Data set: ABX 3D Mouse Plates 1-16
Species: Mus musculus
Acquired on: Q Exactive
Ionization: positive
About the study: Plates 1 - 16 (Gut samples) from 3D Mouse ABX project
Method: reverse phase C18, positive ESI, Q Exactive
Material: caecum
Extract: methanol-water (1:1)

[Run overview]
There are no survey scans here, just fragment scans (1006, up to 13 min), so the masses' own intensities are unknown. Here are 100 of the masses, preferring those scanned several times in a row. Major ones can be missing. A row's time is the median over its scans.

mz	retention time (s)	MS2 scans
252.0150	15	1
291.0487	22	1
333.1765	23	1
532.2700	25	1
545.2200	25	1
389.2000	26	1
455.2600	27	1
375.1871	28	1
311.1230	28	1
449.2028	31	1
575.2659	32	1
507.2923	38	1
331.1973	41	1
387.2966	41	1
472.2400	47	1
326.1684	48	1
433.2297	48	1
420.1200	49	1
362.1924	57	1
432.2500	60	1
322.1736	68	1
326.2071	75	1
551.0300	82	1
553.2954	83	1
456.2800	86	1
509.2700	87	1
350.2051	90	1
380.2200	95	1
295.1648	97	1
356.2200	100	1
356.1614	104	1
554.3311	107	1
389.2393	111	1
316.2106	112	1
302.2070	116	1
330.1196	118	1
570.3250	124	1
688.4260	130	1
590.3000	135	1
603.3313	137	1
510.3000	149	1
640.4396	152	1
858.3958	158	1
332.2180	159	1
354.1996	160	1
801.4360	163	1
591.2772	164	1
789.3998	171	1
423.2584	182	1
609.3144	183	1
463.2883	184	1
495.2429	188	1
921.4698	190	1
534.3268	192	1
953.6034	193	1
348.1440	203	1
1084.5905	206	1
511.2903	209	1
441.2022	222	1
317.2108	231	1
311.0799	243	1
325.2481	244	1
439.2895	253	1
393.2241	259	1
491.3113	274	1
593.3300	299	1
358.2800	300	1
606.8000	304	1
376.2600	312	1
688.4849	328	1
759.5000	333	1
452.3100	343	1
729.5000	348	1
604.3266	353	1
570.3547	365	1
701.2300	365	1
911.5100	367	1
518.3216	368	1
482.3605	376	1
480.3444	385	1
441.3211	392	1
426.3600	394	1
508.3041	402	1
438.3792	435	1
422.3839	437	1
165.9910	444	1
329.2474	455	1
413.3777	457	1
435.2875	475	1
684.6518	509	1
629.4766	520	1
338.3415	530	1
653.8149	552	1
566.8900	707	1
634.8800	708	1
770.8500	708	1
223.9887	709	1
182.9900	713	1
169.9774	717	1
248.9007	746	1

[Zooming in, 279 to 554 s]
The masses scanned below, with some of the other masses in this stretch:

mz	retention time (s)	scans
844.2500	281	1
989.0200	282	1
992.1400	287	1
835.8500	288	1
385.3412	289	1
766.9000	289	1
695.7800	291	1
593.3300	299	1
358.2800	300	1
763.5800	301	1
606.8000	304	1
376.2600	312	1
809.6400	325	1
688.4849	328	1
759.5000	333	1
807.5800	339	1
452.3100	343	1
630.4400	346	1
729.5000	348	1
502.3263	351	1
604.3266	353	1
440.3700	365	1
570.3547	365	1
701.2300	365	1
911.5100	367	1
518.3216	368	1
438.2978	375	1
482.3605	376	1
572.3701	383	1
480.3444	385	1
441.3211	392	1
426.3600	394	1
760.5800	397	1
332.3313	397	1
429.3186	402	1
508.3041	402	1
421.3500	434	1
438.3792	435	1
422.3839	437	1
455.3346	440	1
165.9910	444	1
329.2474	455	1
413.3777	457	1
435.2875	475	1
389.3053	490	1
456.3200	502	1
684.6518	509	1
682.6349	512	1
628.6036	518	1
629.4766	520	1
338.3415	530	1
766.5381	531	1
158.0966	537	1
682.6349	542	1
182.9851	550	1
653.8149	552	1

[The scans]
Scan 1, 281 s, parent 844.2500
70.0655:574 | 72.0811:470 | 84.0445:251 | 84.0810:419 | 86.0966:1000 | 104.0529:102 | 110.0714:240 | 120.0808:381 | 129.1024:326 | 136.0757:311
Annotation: Low-mass fragments fit 136.0757 C8H10NO+, 120.0808 C8H10N+, 110.0714 C5H8N3+, 86.0966 C5H12N+, 84.0810 C5H10N+, 84.0445 C4H6NO+, 72.0811 C4H10N+, 70.0655 C4H8N+. Often a marker: 136.0757 (tyrosine immonium), 120.0808 (phenylalanine immonium), 110.0714 (histidine immonium); isomers are possible.

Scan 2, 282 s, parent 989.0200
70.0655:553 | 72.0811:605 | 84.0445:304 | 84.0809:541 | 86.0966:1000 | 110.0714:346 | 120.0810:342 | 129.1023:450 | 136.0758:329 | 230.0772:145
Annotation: Low-mass fragments fit 136.0758 C8H10NO+, 120.0810 C8H10N+, 110.0714 C5H8N3+, 86.0966 C5H12N+, 84.0809 C5H10N+, 84.0445 C4H6NO+, 72.0811 C4H10N+, 70.0655 C4H8N+. Often a marker: 136.0758 (tyrosine immonium), 120.0810 (phenylalanine immonium), 110.0714 (histidine immonium); isomers are possible.

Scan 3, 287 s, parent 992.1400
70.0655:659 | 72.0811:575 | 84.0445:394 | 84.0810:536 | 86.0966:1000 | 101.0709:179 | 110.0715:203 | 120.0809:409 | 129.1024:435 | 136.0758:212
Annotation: Low-mass fragments fit 136.0758 C8H10NO+, 120.0809 C8H10N+, 110.0715 C5H8N3+, 101.0709 C4H9N2O+, 86.0966 C5H12N+, 84.0810 C5H10N+, 84.0445 C4H6NO+, 72.0811 C4H10N+, 70.0655 C4H8N+. Often a marker: 136.0758 (tyrosine immonium), 120.0809 (phenylalanine immonium), 110.0715 (histidine immonium); isomers are possible.

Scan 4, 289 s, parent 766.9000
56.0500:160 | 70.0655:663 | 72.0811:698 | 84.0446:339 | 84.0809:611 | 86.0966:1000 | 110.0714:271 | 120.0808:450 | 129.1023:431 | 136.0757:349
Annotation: Low-mass fragments fit 136.0757 C8H10NO+, 120.0808 C8H10N+, 110.0714 C5H8N3+, 86.0966 C5H12N+, 84.0809 C5H10N+, 84.0446 C4H6NO+, 72.0811 C4H10N+, 70.0655 C4H8N+, 56.0500 C3H6N+. Often a marker: 136.0757 (tyrosine immonium), 120.0808 (phenylalanine immonium), 110.0714 (histidine immonium); isomers are possible.

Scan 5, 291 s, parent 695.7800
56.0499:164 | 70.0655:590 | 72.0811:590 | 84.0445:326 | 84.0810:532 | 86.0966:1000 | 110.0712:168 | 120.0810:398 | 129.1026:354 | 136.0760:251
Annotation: Low-mass fragments fit 136.0760 C8H10NO+, 120.0810 C8H10N+, 110.0712 C5H8N3+, 86.0966 C5H12N+, 84.0810 C5H10N+, 84.0445 C4H6NO+, 72.0811 C4H10N+, 70.0655 C4H8N+, 56.0499 C3H6N+. Often a marker: 136.0760 (tyrosine immonium), 120.0810 (phenylalanine immonium), 110.0712 (histidine immonium); isomers are possible.

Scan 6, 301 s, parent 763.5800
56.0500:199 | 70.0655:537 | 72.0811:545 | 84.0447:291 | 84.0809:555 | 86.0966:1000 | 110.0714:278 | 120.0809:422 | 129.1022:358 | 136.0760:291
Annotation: Low-mass fragments fit 136.0760 C8H10NO+, 120.0809 C8H10N+, 110.0714 C5H8N3+, 86.0966 C5H12N+, 84.0809 C5H10N+, 84.0447 C4H6NO+, 72.0811 C4H10N+, 70.0655 C4H8N+, 56.0500 C3H6N+. Often a marker: 136.0760 (tyrosine immonium), 120.0809 (phenylalanine immonium), 110.0714 (histidine immonium); isomers are possible.

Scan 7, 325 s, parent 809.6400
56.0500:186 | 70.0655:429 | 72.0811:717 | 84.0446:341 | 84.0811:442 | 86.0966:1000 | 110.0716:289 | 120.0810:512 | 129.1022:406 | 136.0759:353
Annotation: Low-mass fragments fit 136.0759 C8H10NO+, 120.0810 C8H10N+, 86.0966 C5H12N+, 84.0811 C5H10N+, 84.0446 C4H6NO+, 72.0811 C4H10N+, 70.0655 C4H8N+, 56.0500 C3H6N+. Often a marker: 136.0759 (tyrosine immonium), 120.0810 (phenylalanine immonium), 86.0966 (leucine or isoleucine immonium); isomers are possible.

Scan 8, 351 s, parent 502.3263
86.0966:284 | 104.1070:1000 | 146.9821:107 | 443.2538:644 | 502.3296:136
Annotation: Ion C24H50NNaO6P+, likely [M+Na]+ of C24H50NO6P; structure open. (p = 0.99). Class: Glycerophospholipids.
Assigned peaks:
- 86.0966 C5H12N+
- 104.1070 C5H14NO+
- 146.9821 C2H5NaO4P+
- 443.2538 C21H41NaO6P+
- 502.3296 C24H50NNaO6P+ precursor

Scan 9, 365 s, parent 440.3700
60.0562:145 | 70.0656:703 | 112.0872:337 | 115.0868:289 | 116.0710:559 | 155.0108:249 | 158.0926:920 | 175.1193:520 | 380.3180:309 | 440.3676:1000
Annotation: Low-mass fragments fit 158.0926 C6H12N3O2+, 116.0710 C5H10NO2+, 115.0868 C5H11N2O+, 112.0872 C5H10N3+, 70.0656 C4H8N+. Often a marker: 70.0656 (proline immonium); isomers are possible.

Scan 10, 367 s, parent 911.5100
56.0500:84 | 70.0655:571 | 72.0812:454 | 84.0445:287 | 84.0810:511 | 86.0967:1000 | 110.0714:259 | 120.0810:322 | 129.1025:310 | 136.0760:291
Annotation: Low-mass fragments fit 136.0760 C8H10NO+, 120.0810 C8H10N+, 110.0714 C5H8N3+, 86.0967 C5H12N+, 84.0810 C5H10N+, 84.0445 C4H6NO+, 72.0812 C4H10N+, 70.0655 C4H8N+, 56.0500 C3H6N+. Often a marker: 136.0760 (tyrosine immonium), 120.0810 (phenylalanine immonium), 110.0714 (histidine immonium); isomers are possible.

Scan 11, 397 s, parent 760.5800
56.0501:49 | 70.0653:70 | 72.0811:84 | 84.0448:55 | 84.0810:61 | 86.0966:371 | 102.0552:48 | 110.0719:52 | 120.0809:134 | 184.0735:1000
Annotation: Ion C42H83NO8P+, likely [M+H]+ of C42H82NO8P; structure open. (p = 0.94). Class: Glycerophospholipids.
Assigned peaks:
- 56.0501 C3H6N+
- 70.0653 C4H8N+
- 72.0811 C4H10N+
- 84.0448 C4H6NO+
- 84.0810 C5H10N+
- 86.0966 C5H12N+
- 102.0552 C4H8NO2+
- 120.0809 C8H10N+
- 184.0735 C5H15NO4P+

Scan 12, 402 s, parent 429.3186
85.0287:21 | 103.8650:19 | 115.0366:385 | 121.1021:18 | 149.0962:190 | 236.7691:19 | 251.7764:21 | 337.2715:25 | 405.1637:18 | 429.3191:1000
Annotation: Ion C22H46NaO6+, likely [M+Na]+ of C22H46O6; structure open. (p = 0.94).
Assigned peaks:
- 85.0287 C4H5O2+
- 115.0366 C3H8NaO3+
- 121.1021 C9H13+
- 149.0962 C10H13O+
- 337.2715 C19H38NaO3+
- 429.3191 C22H46NaO6+ precursor

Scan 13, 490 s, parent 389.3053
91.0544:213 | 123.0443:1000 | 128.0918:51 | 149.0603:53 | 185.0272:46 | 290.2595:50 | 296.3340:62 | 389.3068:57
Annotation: The ion is C25H41O3+. (p = 0.96).
Assigned peaks:
- 91.0544 C7H7+
- 123.0443 C7H7O2+
- 149.0603 C9H9O2+
- 389.3068 C25H41O3+ precursor

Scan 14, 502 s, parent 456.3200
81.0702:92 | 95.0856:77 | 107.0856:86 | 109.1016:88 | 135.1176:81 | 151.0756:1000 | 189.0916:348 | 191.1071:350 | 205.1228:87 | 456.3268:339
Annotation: Low-mass fragments fit 135.1176 C10H15+, 109.1016 C8H13+, 107.0856 C8H11+, 95.0856 C7H11+, 81.0702 C6H9+. Formula candidates: C25H43N3NaO3+, score 0.09.

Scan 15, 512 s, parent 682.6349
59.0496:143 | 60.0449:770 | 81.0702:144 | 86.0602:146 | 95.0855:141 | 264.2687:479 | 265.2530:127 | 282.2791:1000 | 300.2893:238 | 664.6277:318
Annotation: Ion C42H84NO5+, likely [M+H]+ of C42H83NO5; structure open. (p = 0.96). Class: Sphingolipids.
Assigned peaks:
- 59.0496 C3H7O+
- 60.0449 C2H6NO+
- 81.0702 C6H9+
- 86.0602 C4H8NO+
- 95.0855 C7H11+
- 264.2687 C18H34N+
- 265.2530 C18H33O+
- 282.2791 C18H36NO+
- 300.2893 C18H38NO2+
- 664.6277 C42H82NO4+

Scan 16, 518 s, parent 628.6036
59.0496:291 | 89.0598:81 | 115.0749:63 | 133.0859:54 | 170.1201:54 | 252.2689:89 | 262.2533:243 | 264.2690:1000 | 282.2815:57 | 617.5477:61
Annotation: The fragments point to ceramide: Cer 18:1;O2/24:2, C42H79NO3, [M+H-H2O]+.
Assigned peaks:
- 59.0496 C3H7O+
- 115.0749 C6H11O2+
- 252.2689 C17H34N+
- 262.2533 C18H32N+
- 264.2690 C18H34N+

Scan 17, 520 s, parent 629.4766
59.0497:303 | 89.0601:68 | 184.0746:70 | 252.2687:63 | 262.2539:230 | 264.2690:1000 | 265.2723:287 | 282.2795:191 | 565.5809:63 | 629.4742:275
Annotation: Low-mass fragments fit 89.0601 C4H9O2+, 59.0497 C3H7O+.

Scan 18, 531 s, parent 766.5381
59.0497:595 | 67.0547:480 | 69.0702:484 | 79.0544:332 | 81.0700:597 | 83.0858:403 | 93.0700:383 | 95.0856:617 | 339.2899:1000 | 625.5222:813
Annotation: The ion is C43H77NO8P+. (p = 1.00). Class: Glycerophospholipids.
Assigned peaks:
- 59.0497 C3H7O+
- 67.0547 C5H7+
- 69.0702 C5H9+
- 79.0544 C6H7+
- 81.0700 C6H9+
- 83.0858 C6H11+
- 93.0700 C7H9+
- 95.0856 C7H11+
- 339.2899 C21H39O3+
- 625.5222 C41H69O4+

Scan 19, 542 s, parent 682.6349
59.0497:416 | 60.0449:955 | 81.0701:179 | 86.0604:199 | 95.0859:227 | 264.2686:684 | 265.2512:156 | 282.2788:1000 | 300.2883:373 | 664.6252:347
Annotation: Ion C42H84NO5+, likely [M+H]+ of C42H83NO5; structure open. (p = 0.96). Class: Sphingolipids.
Assigned peaks:
- 59.0497 C3H7O+
- 60.0449 C2H6NO+
- 81.0701 C6H9+
- 86.0604 C4H8NO+
- 95.0859 C7H11+
- 264.2686 C18H34N+
- 282.2788 C18H36NO+
- 664.6252 C42H82NO4+

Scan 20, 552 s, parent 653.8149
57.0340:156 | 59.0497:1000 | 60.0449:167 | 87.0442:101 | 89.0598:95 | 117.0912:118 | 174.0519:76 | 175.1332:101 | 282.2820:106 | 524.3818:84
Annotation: Low-mass fragments fit 117.0912 C6H13O2+, 89.0598 C4H9O2+, 87.0442 C4H7O2+, 60.0449 C2H6NO+, 59.0497 C3H7O+, 57.0340 C3H5O+.

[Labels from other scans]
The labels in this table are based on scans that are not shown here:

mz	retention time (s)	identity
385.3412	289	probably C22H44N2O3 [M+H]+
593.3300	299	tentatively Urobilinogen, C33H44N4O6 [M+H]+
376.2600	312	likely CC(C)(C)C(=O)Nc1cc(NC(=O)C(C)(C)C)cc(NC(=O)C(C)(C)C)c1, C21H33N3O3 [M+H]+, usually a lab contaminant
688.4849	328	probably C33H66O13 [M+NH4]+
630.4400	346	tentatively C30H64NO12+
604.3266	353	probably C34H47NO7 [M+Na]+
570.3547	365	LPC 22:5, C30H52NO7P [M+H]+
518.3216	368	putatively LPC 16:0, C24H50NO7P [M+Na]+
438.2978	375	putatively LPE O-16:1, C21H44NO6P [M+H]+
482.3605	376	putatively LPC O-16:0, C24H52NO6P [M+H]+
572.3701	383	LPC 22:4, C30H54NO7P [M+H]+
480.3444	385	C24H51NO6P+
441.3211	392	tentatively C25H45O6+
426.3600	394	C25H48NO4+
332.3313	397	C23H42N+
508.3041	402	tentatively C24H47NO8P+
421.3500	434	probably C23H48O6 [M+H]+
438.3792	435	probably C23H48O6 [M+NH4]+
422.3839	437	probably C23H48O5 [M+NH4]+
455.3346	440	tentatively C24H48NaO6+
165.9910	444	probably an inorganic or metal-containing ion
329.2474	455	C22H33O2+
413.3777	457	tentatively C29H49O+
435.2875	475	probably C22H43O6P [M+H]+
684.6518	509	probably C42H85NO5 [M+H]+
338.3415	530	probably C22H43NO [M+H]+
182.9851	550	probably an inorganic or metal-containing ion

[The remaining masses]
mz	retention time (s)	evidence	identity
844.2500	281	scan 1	unlabelled
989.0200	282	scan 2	unlabelled
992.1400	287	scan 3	unlabelled
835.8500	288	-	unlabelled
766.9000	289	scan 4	unlabelled
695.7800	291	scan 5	unlabelled
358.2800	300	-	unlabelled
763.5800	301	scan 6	unlabelled
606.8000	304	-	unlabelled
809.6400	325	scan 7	unlabelled
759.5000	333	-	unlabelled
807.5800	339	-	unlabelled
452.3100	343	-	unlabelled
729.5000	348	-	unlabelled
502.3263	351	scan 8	probably C24H50NO6P [M+Na]+
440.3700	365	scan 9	unlabelled
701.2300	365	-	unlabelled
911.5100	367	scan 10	unlabelled
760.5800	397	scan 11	probably C42H82NO8P [M+H]+
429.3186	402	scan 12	probably C22H46O6 [M+Na]+
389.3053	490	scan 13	C25H41O3+
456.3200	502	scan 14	unlabelled
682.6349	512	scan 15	probably C42H83NO5 [M+H]+
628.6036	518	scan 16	Cer 18:1;O2/24:2, C42H79NO3 [M+H-H2O]+
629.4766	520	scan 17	unlabelled
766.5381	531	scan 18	C43H77NO8P+
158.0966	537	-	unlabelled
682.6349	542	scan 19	probably C42H83NO5 [M+H]+
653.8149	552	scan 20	unlabelled